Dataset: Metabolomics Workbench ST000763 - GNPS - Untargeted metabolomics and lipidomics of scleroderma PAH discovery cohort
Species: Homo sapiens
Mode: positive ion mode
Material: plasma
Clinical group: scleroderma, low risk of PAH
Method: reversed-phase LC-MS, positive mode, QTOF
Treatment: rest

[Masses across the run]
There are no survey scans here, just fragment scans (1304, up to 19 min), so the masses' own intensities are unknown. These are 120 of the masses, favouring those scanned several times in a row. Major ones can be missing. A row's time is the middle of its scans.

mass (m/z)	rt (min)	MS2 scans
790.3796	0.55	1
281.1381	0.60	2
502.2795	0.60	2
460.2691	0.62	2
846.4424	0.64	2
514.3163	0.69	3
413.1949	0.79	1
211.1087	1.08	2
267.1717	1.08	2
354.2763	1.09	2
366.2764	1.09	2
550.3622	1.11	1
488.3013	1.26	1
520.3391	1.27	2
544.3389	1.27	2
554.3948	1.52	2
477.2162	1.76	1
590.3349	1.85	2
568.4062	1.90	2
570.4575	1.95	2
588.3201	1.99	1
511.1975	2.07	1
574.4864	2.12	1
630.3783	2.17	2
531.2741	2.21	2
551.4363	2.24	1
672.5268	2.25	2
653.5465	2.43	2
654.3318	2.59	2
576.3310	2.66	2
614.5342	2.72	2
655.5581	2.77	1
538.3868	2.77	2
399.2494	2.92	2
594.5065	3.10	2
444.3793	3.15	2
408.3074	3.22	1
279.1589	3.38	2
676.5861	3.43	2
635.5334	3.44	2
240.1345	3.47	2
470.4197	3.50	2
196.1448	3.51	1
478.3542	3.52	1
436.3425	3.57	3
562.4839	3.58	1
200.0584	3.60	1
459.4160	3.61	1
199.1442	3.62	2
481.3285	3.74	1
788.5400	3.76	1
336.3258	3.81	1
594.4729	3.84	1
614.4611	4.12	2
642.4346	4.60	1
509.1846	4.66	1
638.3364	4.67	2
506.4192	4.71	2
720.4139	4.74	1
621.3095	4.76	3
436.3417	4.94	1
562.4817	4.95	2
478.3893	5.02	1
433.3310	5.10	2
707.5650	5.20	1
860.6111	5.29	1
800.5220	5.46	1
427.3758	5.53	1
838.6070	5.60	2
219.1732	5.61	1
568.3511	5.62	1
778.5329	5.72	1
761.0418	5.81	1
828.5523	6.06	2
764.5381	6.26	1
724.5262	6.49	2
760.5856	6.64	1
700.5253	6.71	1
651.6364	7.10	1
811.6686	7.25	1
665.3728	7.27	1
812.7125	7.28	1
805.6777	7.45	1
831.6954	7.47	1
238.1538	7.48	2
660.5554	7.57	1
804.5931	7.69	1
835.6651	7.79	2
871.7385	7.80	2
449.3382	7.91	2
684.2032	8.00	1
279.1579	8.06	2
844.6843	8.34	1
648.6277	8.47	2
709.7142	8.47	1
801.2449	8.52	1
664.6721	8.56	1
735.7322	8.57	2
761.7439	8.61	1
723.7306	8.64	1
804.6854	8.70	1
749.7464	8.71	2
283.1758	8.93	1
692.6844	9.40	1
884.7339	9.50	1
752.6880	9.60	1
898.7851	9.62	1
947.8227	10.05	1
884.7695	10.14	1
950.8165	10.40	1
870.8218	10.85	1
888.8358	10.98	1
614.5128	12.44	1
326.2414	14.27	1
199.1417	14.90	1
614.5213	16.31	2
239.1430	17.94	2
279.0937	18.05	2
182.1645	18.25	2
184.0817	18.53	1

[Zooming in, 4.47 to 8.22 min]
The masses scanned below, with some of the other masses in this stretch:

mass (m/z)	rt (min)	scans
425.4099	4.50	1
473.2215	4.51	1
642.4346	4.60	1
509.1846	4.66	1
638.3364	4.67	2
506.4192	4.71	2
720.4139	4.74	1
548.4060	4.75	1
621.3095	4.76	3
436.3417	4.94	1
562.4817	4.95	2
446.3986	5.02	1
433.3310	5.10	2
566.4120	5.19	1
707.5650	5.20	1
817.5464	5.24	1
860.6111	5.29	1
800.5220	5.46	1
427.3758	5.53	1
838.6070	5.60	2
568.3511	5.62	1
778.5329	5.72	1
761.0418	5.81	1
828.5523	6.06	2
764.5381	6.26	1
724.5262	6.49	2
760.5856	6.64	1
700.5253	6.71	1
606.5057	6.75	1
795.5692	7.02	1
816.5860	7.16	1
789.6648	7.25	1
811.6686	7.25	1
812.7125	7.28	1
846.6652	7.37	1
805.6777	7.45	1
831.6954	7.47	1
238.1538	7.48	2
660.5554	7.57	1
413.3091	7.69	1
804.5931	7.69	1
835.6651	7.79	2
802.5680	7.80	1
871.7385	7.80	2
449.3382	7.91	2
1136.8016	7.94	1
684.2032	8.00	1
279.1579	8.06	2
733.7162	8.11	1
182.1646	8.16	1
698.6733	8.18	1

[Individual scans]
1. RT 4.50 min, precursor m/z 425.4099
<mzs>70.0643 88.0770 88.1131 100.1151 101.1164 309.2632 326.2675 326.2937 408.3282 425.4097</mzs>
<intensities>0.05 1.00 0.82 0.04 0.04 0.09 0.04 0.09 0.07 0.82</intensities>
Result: By mass alone: 88.1131 C5H14N+, 70.0643 C4H8N+. No confident formula. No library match.

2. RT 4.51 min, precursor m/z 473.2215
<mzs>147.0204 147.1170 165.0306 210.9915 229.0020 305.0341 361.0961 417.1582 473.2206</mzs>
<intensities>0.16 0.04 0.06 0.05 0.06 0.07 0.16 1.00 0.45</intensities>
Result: Mass differences fit C4H8 to 417.1582. Candidate ion formulas, none certain: C23H39O6P2+, score 0.13. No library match.

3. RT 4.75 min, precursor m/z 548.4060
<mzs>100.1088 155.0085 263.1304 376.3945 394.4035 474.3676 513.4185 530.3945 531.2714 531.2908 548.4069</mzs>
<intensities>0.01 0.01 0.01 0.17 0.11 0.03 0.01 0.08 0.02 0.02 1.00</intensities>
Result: Mass differences fit H2O to 530.3945. Candidate ion formulas, none certain: C31H54N3O5+, score 0.28; C34H55NNaO3+, score 0.10. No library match.

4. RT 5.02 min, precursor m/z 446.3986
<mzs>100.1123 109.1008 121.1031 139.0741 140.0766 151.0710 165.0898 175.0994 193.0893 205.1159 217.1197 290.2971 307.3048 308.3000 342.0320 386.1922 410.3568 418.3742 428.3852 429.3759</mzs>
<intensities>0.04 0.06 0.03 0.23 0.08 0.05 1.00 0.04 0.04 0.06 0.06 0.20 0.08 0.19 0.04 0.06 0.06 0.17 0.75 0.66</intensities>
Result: Ion formula C29H52NO2+; adduct and structure open. This ion alone may not settle the call.

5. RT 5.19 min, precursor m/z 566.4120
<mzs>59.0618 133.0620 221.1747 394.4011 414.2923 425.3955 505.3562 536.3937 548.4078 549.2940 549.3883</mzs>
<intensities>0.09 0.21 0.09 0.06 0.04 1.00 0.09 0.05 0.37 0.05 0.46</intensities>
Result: Mass differences fit NH3 to 549.3883, C2H8NO4P to 425.3955. Candidate ion formulas, none certain: C31H56N3O6+, score 0.36. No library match.

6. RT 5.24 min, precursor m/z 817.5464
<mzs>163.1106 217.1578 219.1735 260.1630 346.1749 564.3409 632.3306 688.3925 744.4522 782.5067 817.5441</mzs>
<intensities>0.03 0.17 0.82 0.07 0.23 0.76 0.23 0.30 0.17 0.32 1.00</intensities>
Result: C48H73N4O7+; most likely C48H69N3O7 as [M+NH4]+. No structure assigned. Confidence 0.74. Class: Benzene and substituted derivatives.
Fragment ions: m/z 217.1578 C15H21O+; m/z 219.1735 C15H23O+; m/z 346.1749 C18H24N3O4+; m/z 564.3409 C33H46N3O5+; m/z 632.3306 C36H46N3O7+; m/z 688.3925 C40H54N3O7+; m/z 782.5067 C48H68N3O6+ (loss of H2O + NH3); m/z 817.5441 precursor
Ranked candidates for C48H69N3O7 [M+NH4]+: CC(C)(C)c1cc(Cn2c(=O)n(Cc3cc(C(C)(C)C)c(O)c(C(C)(C)C)c3)c(=O)n(C(O)c3cc(C(C)(C)C)c(O)c(C(C)(C)C)c3)c2=O)cc(C(C)(C)C)c1O (in silico) 0.12; CC(C)(C)c1cc(Cn2c(=O)n(Cc3cc(C(C)(C)C)c(O)c(C(C)(C)C)c3)c(=O)n(Cc3cc(C(C)(C)C)c(O)c(C(C)(C)CO)c3)c2=O)cc(C(C)(C)C)c1O (in silico) 0.04; none of these 0.84

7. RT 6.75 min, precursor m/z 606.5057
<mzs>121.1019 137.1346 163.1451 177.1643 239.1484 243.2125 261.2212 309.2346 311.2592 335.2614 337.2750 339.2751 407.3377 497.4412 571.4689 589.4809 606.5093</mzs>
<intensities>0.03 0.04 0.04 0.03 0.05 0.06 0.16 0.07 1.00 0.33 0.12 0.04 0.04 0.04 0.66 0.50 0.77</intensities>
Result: Level 3: DG 16:1_18:3 | C37H64O5 | [M+NH4]+. Double-bond positions are not determined.
Fragment ions: m/z 243.2125 C18H27+; m/z 261.2212 C18H29O+; m/z 311.2592 C19H35O3+; m/z 337.2750 C21H37O3+; m/z 571.4689 C37H63O4+ (loss of H2O + NH3); m/z 589.4809 C37H65O5+ (loss of NH3); m/z 606.5093 precursor

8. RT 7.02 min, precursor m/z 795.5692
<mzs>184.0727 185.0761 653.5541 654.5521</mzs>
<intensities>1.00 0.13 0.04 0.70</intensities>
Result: Tentative composition C45H81NO8P+. What was isolated is the M+1 isotope of that ion. Confidence 0.72.

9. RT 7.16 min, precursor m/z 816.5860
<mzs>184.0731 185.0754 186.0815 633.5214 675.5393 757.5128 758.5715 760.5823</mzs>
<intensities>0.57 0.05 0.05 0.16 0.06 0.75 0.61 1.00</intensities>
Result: C46H84NNaO7P+; most likely C46H84NO7P as [M+Na]+. No structure assigned. Confidence 0.75. Class: Glycerophospholipids.
Fragment ions: m/z 757.5128 C43H75NaO7P+ (loss of C3H9N); m/z 760.5823 C46H81O6P+•

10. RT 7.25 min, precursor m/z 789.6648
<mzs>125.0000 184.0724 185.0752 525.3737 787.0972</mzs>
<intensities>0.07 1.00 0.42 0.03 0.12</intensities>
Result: Tentative composition C44H91N3O6P+. What was isolated is the M+1 isotope of that ion. Confidence 0.51.

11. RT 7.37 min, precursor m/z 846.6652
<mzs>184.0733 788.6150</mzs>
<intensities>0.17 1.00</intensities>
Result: Tentative composition C46H93N3O8P+. This ion alone may not settle the call. Confidence 0.54.
Fragment ions: m/z 184.0733 C5H15NO4P+; m/z 788.6150 C44H87NO8P+ (loss of C2H6N2)

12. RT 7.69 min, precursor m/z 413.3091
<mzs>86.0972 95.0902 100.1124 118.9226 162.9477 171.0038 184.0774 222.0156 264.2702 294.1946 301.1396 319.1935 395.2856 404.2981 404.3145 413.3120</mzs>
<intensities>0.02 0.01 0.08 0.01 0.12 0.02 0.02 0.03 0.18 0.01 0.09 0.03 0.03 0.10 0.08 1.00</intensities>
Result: By mass alone: 100.1124 C6H14N+, 86.0972 C5H12N+. No confident formula. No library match.

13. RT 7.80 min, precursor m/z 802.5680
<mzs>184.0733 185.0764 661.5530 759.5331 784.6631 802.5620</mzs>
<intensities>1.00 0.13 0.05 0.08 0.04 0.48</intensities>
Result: Tentative composition C45H82NNaO7P+. This ion alone may not settle the call. Confidence 0.68.
Fragment ions: m/z 661.5530 C43H74NaO3+; m/z 759.5331 C43H77NaO7P+ (loss of C2H5N)

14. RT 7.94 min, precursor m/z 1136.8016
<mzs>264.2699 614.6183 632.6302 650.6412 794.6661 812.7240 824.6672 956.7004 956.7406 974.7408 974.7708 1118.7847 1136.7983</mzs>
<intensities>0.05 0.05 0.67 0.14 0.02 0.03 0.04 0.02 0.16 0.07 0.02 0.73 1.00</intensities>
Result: C60H114NO18+; most likely C60H113NO18 as [M+H]+. No structure assigned. Confidence 0.97. Class: Sphingolipids.
Fragment ions: m/z 264.2699 C18H34N+; m/z 632.6302 C42H82NO2+; m/z 650.6412 C42H84NO3+; m/z 824.6672 C48H90NO9+; m/z 956.7406 C54H102NO12+; m/z 1118.7847 C60H112NO17+ (loss of H2O); m/z 1136.7983 precursor
Ranked candidates for C60H113NO18 [M+H]+: CCCCCCCCCCCCCC=CC(O)C(COC1OC(COC2OC(CO)C(OC3OC(CO)C(O)C(O)C3O)C(O)C2O)C(O)C(O)C1O)NC(=O)CCCCCCCCCCCCCCCCCCCCCCC 0.23; CCCCCCCCCCCCCC=CC(O)C(COC1OC(CO)C(O)C(OC2OC(CO)C(O)C(O)C2O)C1OC1OC(CO)C(O)C(O)C1O)NC(=O)CCCCCCCCCCCCCCCCCCCCCCC 0.12; CCCCCCCCCCCCCC=CC(O)C(COC1OC(CO)C(OC2OC(CO)C(OC3OC(CO)C(O)C(O)C3O)C(O)C2O)C(O)C1O)NC(=O)CCCCCCCCCCCCCCCCCCCCCCC 0.12; iGb3Cer d18:1/24:0, CCCCCCCCCCCCCC=CC(O)C(COC1OC(CO)C(OC2OC(CO)C(O)C(OC3OC(CO)C(O)C(O)C3O)C2O)C(O)C1O)NC(=O)CCCCCCCCCCCCCCCCCCCCCCC 0.05; none of these 0.48

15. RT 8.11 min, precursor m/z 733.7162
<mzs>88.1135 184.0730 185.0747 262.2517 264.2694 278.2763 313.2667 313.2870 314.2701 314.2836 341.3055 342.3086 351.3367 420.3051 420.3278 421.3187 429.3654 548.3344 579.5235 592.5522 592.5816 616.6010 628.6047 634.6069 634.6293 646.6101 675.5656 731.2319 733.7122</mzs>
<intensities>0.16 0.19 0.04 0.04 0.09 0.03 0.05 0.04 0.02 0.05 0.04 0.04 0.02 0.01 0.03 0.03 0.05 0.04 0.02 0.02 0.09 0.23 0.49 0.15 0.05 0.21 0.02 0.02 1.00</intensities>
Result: Candidate ion formulas, none certain: C47H93N2O3+, score 0.13. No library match.

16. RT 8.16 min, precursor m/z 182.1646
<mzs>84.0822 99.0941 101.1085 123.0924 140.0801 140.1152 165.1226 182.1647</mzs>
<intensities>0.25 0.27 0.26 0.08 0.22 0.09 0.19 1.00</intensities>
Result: Ion formula C10H20N3+; adduct and structure open.

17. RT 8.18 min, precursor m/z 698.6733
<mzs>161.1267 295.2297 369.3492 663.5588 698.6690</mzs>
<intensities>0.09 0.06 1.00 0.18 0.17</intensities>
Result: [M+NH4]+ of C47H84O2; a weak lead is CCCCCCCCCCCCCCCCCCCC(=O)OC1CCC2(C)C(=CCC3C2CCC2(C)C(C(C)CCCC(C)C)CCC32)C1 or something close to it. This scan alone may not settle the call. Confidence 0.62.
Fragment ions: m/z 369.3492 C27H45+
Ranked candidates for C47H84O2 [M+NH4]+: CCCCCCCCCCCCCCCCCCCC(=O)OC1CCC2(C)C(=CCC3C2CCC2(C)C(C(C)CCCC(C)C)CCC32)C1 0.31; none of these 0.69

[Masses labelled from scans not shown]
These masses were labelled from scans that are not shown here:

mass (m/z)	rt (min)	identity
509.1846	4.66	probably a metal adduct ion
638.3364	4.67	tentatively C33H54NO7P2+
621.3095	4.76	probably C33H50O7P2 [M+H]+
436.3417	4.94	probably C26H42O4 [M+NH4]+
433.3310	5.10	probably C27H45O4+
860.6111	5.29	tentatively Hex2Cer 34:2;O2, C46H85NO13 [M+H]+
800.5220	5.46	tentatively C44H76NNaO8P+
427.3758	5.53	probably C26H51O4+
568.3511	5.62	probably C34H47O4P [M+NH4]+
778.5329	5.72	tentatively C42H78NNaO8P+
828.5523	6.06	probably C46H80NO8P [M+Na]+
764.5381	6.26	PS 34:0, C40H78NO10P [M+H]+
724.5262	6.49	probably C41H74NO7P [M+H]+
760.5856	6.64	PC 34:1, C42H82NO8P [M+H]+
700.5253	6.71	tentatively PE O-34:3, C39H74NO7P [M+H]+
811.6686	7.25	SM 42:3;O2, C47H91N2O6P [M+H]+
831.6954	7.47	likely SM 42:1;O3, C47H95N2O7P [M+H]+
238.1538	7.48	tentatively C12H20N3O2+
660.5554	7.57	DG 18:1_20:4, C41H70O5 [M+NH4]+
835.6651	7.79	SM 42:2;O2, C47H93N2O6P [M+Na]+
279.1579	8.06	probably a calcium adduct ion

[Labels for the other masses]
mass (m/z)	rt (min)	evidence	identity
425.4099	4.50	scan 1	unknown
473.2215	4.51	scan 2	unknown
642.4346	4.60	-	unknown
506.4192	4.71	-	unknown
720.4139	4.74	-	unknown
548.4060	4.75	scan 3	unknown
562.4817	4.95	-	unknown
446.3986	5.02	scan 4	probably C29H52NO2+
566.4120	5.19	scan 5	unknown
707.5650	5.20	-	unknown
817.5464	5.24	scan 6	probably C48H69N3O7 [M+NH4]+
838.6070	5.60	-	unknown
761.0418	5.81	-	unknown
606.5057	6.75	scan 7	DG 16:1_18:3, C37H64O5 [M+NH4]+
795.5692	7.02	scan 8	perhaps an isotope peak of C45H81NO8P+
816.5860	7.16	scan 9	probably C46H84NO7P [M+Na]+
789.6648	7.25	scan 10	perhaps an isotope peak of C44H91N3O6P+
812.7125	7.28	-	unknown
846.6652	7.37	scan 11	tentatively C46H93N3O8P+
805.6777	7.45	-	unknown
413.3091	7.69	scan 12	unknown
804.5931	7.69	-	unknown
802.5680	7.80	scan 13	tentatively C45H82NNaO7P+
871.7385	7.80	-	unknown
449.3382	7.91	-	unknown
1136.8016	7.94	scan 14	probably C60H113NO18 [M+H]+
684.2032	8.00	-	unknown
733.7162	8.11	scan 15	unknown
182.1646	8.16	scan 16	probably C10H20N3+
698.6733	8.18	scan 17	tentatively CCCCCCCCCCCCCCCCCCCC(=O)OC1CCC2(C)C(=CCC3C2CCC2(C)C(C(C)CCCC(C)C)CCC32)C1 or an isomer, C47H84O2 [M+NH4]+